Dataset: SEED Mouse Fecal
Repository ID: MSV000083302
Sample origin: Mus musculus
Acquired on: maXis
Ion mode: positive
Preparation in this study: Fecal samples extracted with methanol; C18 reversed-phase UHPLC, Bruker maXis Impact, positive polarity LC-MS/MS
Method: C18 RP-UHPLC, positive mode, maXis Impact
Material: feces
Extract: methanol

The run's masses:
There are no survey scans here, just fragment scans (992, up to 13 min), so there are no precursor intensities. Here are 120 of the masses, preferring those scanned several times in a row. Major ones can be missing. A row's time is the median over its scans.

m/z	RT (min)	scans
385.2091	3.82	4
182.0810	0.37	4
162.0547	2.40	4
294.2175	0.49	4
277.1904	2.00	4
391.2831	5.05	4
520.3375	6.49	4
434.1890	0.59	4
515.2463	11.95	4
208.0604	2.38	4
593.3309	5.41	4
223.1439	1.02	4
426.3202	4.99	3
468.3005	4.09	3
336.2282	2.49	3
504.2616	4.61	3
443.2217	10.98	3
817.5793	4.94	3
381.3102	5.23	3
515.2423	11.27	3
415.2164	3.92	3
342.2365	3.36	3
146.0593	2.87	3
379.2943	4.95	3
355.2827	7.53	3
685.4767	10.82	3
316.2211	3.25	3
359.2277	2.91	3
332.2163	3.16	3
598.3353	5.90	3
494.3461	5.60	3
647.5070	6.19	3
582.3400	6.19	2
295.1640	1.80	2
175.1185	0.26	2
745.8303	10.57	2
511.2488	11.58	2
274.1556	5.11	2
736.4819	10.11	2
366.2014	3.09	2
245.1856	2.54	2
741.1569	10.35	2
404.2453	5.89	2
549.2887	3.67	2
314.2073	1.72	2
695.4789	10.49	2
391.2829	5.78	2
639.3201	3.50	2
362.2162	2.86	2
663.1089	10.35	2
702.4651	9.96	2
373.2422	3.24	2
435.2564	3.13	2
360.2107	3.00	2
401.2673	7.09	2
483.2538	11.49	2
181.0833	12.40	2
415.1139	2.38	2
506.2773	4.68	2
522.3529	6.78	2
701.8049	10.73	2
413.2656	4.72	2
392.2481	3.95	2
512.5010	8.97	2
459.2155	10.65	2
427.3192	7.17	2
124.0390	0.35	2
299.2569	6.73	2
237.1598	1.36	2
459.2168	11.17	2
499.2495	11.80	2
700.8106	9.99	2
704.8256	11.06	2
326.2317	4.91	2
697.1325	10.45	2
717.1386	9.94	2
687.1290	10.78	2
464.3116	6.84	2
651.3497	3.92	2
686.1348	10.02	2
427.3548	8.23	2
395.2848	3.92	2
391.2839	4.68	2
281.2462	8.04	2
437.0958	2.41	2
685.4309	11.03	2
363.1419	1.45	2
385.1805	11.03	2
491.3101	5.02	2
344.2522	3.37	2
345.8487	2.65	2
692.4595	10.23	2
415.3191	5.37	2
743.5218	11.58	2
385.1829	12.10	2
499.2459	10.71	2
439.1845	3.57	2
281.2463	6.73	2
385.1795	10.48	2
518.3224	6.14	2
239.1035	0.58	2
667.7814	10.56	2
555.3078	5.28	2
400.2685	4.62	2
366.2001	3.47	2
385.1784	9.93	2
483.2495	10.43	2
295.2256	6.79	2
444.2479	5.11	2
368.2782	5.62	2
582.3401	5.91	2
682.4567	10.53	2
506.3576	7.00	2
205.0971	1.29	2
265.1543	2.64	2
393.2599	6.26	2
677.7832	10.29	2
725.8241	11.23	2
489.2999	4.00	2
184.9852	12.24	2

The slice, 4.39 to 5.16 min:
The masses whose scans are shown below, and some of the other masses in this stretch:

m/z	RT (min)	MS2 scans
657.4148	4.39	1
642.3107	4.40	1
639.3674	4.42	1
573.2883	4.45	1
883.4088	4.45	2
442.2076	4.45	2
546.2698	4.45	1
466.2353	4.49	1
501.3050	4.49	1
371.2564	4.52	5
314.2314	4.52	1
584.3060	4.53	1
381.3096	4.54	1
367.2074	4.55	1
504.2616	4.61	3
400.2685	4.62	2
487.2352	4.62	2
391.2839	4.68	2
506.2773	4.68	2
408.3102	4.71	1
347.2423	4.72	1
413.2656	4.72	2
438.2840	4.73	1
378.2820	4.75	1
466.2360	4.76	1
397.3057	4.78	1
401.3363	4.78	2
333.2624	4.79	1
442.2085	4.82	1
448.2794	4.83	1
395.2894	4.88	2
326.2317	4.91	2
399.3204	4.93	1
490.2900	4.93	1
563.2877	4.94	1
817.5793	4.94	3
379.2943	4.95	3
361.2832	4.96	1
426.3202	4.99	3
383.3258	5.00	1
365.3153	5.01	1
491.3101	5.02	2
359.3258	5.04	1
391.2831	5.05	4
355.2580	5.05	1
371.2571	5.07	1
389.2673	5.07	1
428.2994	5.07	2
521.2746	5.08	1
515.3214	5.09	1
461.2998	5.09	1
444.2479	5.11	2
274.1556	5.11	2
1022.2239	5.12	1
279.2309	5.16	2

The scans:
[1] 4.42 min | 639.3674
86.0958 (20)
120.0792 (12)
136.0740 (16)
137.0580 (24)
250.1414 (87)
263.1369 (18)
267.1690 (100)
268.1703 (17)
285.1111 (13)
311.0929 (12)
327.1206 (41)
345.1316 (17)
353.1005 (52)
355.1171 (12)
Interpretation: By mass alone: 86.0958 C5H12N+.

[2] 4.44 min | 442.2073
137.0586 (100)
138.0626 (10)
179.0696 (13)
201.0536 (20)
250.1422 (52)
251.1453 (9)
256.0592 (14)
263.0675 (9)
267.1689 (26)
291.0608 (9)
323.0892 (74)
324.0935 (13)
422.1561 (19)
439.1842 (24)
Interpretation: No confident match or formula.

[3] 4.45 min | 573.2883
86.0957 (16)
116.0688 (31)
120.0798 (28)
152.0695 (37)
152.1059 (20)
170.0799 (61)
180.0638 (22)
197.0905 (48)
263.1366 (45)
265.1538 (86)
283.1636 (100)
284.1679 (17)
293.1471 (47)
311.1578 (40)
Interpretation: By mass alone: 120.0798 C8H10N+, 86.0957 C5H12N+.

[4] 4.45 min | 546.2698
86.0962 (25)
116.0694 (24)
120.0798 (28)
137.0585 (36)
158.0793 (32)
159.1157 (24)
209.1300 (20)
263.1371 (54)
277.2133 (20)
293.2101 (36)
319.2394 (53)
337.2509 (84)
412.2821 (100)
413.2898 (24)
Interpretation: By mass alone: 159.1157 C12H15+, 120.0798 C8H10N+, 116.0694 C5H10NO2+, 86.0962 C5H12N+.

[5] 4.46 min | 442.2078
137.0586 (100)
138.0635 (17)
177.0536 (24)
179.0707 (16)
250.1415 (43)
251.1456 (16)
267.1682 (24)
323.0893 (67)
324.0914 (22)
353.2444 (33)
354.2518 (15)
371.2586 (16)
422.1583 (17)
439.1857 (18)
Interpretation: Not annotated.

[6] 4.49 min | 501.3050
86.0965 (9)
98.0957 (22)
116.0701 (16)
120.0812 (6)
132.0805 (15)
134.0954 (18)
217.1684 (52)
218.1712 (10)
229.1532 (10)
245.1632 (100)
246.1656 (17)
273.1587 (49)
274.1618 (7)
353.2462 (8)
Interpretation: By mass alone: 134.0954 C9H12N+, 132.0805 C9H10N+, 116.0701 C5H10NO2+, 98.0957 C6H12N+, 86.0965 C5H12N+.

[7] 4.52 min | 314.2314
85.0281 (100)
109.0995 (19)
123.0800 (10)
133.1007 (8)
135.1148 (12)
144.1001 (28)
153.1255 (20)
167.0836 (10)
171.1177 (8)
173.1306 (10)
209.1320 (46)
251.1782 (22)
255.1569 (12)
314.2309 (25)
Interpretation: Level 3: CAR 10:1 | C17H31NO4 | [M+H]+.
Peaks:
  85.0281: C4H5O2+
  123.0800: C8H11O+
  133.1007: C10H13+
  255.1569: C14H23O4+ (loss of C3H9N)
  314.2309: C17H32NO4+ precursor

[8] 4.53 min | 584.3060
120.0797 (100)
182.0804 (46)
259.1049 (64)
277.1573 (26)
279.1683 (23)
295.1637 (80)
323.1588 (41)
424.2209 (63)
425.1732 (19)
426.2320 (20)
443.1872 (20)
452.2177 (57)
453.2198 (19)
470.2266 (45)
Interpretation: By mass alone: 120.0797 C8H10N+.

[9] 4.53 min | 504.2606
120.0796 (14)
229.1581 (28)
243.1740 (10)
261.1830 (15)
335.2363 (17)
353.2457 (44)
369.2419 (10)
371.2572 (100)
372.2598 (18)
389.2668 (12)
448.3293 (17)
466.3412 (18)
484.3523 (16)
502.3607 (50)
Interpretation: Tentative composition C24H42NO8S+. A better scan would help confirm this. Some main peaks are unassigned, so the spectrum may be mixed.

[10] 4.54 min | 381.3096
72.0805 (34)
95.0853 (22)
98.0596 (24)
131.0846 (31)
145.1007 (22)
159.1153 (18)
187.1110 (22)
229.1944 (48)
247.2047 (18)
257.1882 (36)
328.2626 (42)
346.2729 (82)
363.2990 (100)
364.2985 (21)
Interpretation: Tentative composition C22H41N2O3+. Confidence 0.69.
Peaks:
  72.0805: C4H10N+
  95.0853: C7H11+
  98.0596: C5H8NO+
  131.0846: C10H11+
  145.1007: C11H13+
  159.1153: C12H15+
  187.1110: C13H15O+
  247.2047: C17H27O+
  328.2626: C22H34NO+ (loss of 2 H2O + NH3)
  346.2729: C22H36NO2+ (loss of H2O + NH3)
  363.2990: C22H39N2O2+ (loss of H2O)

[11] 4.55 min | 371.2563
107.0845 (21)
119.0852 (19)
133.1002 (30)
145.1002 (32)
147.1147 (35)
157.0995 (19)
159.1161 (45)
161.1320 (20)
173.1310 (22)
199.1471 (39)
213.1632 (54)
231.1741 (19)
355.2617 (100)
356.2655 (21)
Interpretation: Composition C24H35O3+; not identified further. Confidence 1.00.
Peaks:
  107.0845: C8H11+
  119.0852: C9H11+
  133.1002: C10H13+
  145.1002: C11H13+
  157.0995: C12H13+
  159.1161: C12H15+
  161.1320: C12H17+
  173.1310: C13H17+
  199.1471: C15H19+
  213.1632: C16H21+
  231.1741: C16H23O+

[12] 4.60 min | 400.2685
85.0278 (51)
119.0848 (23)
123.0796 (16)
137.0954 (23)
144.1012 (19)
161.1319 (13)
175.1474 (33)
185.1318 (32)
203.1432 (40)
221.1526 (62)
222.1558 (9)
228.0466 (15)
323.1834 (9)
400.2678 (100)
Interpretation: Fragments are those of a acylcarnitine. Mass fits CAR 14:2;O2, C21H37NO6, as [M+H]+. Only the carbons, unsaturation and extra oxygens of the chain are known.
Peaks:
  85.0278: C4H5O2+
  119.0848: C9H11+
  123.0796: C8H11O+
  137.0954: C9H13O+
  144.1012: C7H14NO2+
  161.1319: C12H17+
  175.1474: C13H19+
  185.1318: C14H17+
  221.1526: C14H21O2+
  323.1834: C18H27O5+
  400.2678: C21H38NO6+ precursor

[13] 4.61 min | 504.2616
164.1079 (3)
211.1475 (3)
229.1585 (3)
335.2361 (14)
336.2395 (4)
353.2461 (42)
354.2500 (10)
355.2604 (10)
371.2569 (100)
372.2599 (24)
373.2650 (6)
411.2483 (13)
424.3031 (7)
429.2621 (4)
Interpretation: Tentative composition C24H42NO8S+. This ion alone may not settle the call. Some main peaks are unassigned, so the spectrum may be mixed.

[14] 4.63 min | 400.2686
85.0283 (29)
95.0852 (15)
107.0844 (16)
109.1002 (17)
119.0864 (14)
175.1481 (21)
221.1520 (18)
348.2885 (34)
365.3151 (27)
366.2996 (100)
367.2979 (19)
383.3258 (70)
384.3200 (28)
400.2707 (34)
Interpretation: Composition C21H38NO6+; not identified further. A better scan would help confirm this. Some main peaks are unassigned, so the spectrum may be mixed.

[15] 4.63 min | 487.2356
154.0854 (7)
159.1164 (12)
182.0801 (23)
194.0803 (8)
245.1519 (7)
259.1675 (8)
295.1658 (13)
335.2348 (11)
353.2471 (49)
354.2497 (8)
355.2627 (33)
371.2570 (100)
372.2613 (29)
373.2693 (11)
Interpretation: Tentative composition C24H39O8S+. A better scan would help confirm this. Some main peaks are unassigned, so the spectrum may be mixed.

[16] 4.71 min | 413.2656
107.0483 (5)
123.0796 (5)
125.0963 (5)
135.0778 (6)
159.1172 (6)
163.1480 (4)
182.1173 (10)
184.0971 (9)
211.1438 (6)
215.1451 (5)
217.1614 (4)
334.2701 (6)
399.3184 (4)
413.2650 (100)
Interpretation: Tentative composition C24H38NaO4+. A better scan would help confirm this.

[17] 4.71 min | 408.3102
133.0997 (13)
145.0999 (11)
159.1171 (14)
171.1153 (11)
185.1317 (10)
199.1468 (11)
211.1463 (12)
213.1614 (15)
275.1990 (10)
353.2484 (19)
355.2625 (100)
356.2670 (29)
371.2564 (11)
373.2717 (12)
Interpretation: [M+NH4]+ of C24H38O4; a weak lead is 7alpha-hydroxy-3-oxo-5beta-cholan-24-oate, CC(CCC(=O)O)C1CCC2C3C(O)CC4CC(=O)CCC4(C)C3CCC12C or something close to it. A better scan would help confirm this. Confidence 0.64.
Peaks:
  133.0997: C10H13+
  145.0999: C11H13+
  171.1153: C13H15+
  185.1317: C14H17+
  199.1468: C15H19+
  211.1463: C16H19+
  275.1990: C18H27O2+
  355.2625: C24H35O2+ (loss of 2 H2O + NH3)
  373.2717: C24H37O3+ (loss of H2O + NH3)

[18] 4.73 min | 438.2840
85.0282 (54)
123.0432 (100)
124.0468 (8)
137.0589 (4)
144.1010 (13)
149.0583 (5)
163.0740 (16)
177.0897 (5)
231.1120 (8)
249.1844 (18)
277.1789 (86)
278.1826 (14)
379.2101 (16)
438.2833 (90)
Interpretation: [M+H]+ of CAR 17:4;O2, C24H39NO6 (rule-based lipid annotation). The places of the oxygens and of any double bond are not determined.
Peaks:
  85.0282: C4H5O2+
  123.0432: C7H7O2+
  137.0589: C8H9O2+
  144.1010: C7H14NO2+
  149.0583: C9H9O2+
  163.0740: C10H11O2+
  177.0897: C11H13O2+
  249.1844: C16H25O2+
  277.1789: C17H25O3+
  379.2101: C21H31O6+ (loss of C3H9N)
  438.2833: C24H40NO6+ precursor

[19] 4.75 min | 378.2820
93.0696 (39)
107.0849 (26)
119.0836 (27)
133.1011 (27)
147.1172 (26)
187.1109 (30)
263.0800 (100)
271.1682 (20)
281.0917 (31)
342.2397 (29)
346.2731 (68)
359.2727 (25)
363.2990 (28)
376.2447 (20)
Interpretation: By mass alone: 133.1011 C10H13+, 107.0849 C8H11+, 93.0696 C7H9+.

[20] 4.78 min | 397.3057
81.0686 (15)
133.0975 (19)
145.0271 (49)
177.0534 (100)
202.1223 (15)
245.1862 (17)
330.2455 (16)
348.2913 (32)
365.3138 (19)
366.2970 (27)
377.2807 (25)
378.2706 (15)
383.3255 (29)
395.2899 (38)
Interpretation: Unassigned.

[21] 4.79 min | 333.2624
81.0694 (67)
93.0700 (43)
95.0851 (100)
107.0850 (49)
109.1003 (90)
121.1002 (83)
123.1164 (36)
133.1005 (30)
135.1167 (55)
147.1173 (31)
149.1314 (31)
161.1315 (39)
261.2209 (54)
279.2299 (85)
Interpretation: Likely formula C18H36O5 ([M+H]+, ion C18H37O5+). Confidence 0.95. Likely class: Fatty Acyls.
Peaks:
  81.0694: C6H9+
  93.0700: C7H9+
  95.0851: C7H11+
  107.0850: C8H11+
  109.1003: C8H13+
  121.1002: C9H13+
  123.1164: C9H15+
  133.1005: C10H13+
  135.1167: C10H15+
  149.1314: C11H17+
  161.1315: C12H17+
  261.2209: C18H29O+
  279.2299: C18H31O2+ (loss of 3 H2O)

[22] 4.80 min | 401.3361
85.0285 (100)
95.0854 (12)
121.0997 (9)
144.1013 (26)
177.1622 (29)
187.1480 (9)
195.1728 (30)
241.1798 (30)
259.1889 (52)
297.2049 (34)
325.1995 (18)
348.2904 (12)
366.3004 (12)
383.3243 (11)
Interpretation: Likely formula C22H44N2O4 ([M+H]+, ion C22H45N2O4+). A better scan would help confirm this. Confidence 0.86.
Peaks:
  85.0285: C4H5O2+
  95.0854: C7H11+
  121.0997: C9H13+
  144.1013: C7H14NO2+
  177.1622: C13H21+
  187.1480: C14H19+
  195.1728: C13H23O+
  259.1889: C14H27O4+
  383.3243: C22H43N2O3+ (loss of H2O)

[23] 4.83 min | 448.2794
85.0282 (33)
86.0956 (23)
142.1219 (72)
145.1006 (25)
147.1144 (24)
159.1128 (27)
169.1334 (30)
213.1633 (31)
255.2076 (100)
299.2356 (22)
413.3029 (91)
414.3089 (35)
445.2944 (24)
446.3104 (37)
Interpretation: By mass alone: 169.1334 C9H17N2O+, 145.1006 C11H13+, 142.1219 C8H16NO+, 86.0956 C5H12N+, 85.0282 C4H5O2+.

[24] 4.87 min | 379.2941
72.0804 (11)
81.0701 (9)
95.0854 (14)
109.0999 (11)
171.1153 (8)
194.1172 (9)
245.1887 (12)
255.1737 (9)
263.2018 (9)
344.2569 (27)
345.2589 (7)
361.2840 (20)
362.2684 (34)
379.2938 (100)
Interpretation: Composition C22H39N2O3+; not identified further. Confidence 0.94.
Peaks:
  72.0804: C4H10N+
  81.0701: C6H9+
  95.0854: C7H11+
  109.0999: C8H13+
  171.1153: C13H15+
  194.1172: C11H16NO2+
  245.1887: C17H25O+
  344.2569: C22H34NO2+ (loss of H2O + NH3)
  361.2840: C22H37N2O2+ (loss of H2O)
  362.2684: C22H36NO3+ (loss of NH3)
  379.2938: C22H39N2O3+ precursor

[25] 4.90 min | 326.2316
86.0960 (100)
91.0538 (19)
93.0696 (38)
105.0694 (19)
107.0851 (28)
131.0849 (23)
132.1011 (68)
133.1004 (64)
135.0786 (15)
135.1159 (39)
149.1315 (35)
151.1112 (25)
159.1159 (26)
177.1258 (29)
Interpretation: Composition C18H32NO4+; not identified further. Confidence 1.00.
Ranked candidates for C18H31NO4 [M+H]+:
  N-<9,10-dihydrojasmonoyl>-(S)-isoleucine, CCCCCC1C(=O)CCC1CC(=O)NC(C(=O)O)C(C)CC 0.21
  not listed 0.79
Peaks:
  86.0960: C5H12N+
  91.0538: C7H7+
  93.0696: C7H9+
  105.0694: C8H9+
  107.0851: C8H11+
  131.0849: C10H11+
  132.1011: C6H14NO2+
  133.1004: C10H13+
  135.1159: C10H15+
  149.1315: C11H17+
  151.1112: C10H15O+
  159.1159: C12H15+
  177.1258: C12H17O+

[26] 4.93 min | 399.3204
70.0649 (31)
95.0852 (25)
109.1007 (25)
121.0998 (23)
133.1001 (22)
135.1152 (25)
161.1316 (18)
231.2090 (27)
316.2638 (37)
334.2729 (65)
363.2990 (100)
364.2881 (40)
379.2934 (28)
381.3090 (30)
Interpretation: Likely formula C22H42N2O4 ([M+H]+, ion C22H43N2O4+). Confidence 0.75.
Peaks:
  70.0649: C4H8N+
  95.0852: C7H11+
  109.1007: C8H13+
  121.0998: C9H13+
  133.1001: C10H13+
  135.1152: C10H15+
  161.1316: C12H17+
  334.2729: C21H36NO2+
  363.2990: C22H39N2O2+ (loss of 2 H2O)
  381.3090: C22H41N2O3+ (loss of H2O)

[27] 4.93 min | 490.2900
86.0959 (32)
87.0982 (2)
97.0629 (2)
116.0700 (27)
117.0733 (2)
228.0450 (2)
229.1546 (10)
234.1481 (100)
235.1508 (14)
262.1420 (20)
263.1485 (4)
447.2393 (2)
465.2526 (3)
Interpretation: By mass alone: 116.0700 C5H10NO2+, 86.0959 C5H12N+.

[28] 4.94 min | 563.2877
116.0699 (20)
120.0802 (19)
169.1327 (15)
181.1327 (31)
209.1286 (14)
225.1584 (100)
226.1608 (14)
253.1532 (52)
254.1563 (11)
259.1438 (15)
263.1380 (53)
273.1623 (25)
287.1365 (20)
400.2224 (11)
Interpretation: Tentative composition C28H43N4O6S+. Confidence 0.53.
Peaks:
  116.0699: C5H10NO2+
  120.0802: C8H10N+
  169.1327: C9H17N2O+
  181.1327: C10H17N2O+
  225.1584: C12H21N2O2+
  253.1532: C13H21N2O3+
  259.1438: C15H19N2O2+
  263.1380: C14H19N2O3+

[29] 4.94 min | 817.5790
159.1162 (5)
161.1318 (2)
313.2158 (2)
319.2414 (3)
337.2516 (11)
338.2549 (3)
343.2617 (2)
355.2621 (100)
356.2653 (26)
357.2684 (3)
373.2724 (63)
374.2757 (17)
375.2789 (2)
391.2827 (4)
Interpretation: Composition C48H81O10+; not identified further. Confidence 1.00. Likely class: Steroids and steroid derivatives.
Peaks:
  159.1162: C12H15+
  337.2516: C24H33O+
  355.2621: C24H35O2+
  373.2724: C24H37O3+

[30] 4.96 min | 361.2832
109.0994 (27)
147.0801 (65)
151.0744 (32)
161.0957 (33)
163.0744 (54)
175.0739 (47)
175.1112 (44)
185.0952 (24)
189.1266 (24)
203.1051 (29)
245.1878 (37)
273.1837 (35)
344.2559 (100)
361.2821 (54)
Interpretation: Composition C22H37N2O2+; not identified further. Confidence 0.96.
Peaks:
  147.0801: C10H11O+
  151.0744: C9H11O2+
  161.0957: C11H13O+
  163.0744: C10H11O2+
  175.0739: C11H11O2+
  175.1112: C12H15O+
  185.0952: C13H13O+
  189.1266: C13H17O+
  203.1051: C13H15O2+
  245.1878: C17H25O+
  273.1837: C18H25O2+ (loss of C4H12N2)
  344.2559: C22H34NO2+ (loss of NH3)
  361.2821: C22H37N2O2+ precursor

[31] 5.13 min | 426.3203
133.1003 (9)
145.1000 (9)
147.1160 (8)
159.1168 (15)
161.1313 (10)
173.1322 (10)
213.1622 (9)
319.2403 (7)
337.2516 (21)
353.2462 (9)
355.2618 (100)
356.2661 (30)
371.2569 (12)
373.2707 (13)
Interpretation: [M+NH4]+ of C24H40O5. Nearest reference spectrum cholic acid, CC12CCC(O)CC1CC(O)C1C2CC(O)C2(C)C(C(C)CCC(=O)O)CCC12; the fit is partial, so an isomer is as likely.
Peaks:
  133.1003: C10H13+
  145.1000: C11H13+
  147.1160: C11H15+
  159.1168: C12H15+
  161.1313: C12H17+
  173.1322: C13H17+
  213.1622: C16H21+
  337.2516: C24H33O+
  355.2618: C24H35O2+
  373.2707: C24H37O3+ (loss of 2 H2O + NH3)

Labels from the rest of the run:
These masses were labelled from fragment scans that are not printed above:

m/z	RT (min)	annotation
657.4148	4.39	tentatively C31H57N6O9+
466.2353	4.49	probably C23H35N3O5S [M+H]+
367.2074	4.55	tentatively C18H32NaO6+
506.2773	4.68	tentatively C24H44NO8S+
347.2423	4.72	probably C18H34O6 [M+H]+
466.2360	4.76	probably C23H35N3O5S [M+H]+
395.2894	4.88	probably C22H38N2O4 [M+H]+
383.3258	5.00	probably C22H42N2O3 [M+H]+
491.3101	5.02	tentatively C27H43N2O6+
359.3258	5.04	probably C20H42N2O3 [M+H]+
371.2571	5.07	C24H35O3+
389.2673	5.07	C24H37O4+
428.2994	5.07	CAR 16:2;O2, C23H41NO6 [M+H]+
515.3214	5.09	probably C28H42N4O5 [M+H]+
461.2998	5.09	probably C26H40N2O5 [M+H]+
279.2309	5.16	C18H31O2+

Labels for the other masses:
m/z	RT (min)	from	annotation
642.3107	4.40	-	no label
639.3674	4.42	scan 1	no label
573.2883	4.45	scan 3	no label
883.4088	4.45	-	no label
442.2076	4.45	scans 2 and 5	no label
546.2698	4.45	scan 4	no label
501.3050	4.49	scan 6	no label
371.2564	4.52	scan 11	C24H35O3+
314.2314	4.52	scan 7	CAR 10:1, C17H31NO4 [M+H]+
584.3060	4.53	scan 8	no label
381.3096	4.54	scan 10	tentatively C22H41N2O3+
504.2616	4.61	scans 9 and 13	tentatively C24H42NO8S+ (the spectrum may be mixed)
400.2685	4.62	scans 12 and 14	CAR 14:2;O2, C21H37NO6 [M+H]+
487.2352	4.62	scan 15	tentatively C24H39O8S+ (the spectrum may be mixed)
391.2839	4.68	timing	probably [M+H]+ of the molecule that gives 408.3102 (tentatively 7alpha-hydroxy-3-oxo-5beta-cholan-24-oate or an isomer)
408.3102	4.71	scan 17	tentatively 7alpha-hydroxy-3-oxo-5beta-cholan-24-oate or an isomer, C24H38O4 [M+NH4]+
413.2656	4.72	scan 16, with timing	probably [M+Na]+ of the molecule that gives 408.3102 (tentatively 7alpha-hydroxy-3-oxo-5beta-cholan-24-oate or an isomer)
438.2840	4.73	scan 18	CAR 17:4;O2, C24H39NO6 [M+H]+
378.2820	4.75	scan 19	no label
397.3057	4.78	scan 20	no label
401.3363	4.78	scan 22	probably C22H44N2O4 [M+H]+
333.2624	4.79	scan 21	probably C18H36O5 [M+H]+
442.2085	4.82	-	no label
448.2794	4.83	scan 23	no label
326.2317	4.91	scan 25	C18H32NO4+
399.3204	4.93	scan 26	probably C22H42N2O4 [M+H]+
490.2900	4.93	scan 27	no label
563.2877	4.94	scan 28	tentatively C28H43N4O6S+
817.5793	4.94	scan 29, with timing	probably [2M+H]+ of the molecule that gives 426.3202 (tentatively cholic acid or an isomer)
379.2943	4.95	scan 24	C22H39N2O3+
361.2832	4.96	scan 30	C22H37N2O2+
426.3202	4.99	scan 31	tentatively cholic acid or an isomer, C24H40O5 [M+NH4]+
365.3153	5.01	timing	probably [M+H-H2O]+ of the molecule that gives 383.3258 (C22H42N2O3)
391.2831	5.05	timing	probably [M+H-H2O]+ of the molecule that gives 426.3202 (tentatively cholic acid or an isomer)
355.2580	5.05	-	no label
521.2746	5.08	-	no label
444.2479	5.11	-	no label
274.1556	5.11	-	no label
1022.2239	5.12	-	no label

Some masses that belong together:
- At 4.71 min, 3 masses probably come from one molecule, tentatively 7alpha-hydroxy-3-oxo-5beta-cholan-24-oate or an isomer (C24H38O4): 408.3102 [M+NH4]+, 391.2839 [M+H]+ and 413.2656 [M+Na]+.
- At 4.99 min, 3 masses probably come from one molecule, tentatively cholic acid or an isomer (C24H40O5): 426.3202 [M+NH4]+, 391.2831 [M+H-H2O]+ and 817.5793 [2M+H]+.
- At 5.00 min, 2 masses probably come from one molecule, C22H42N2O3: 383.3258 [M+H]+ and 365.3153 [M+H-H2O]+.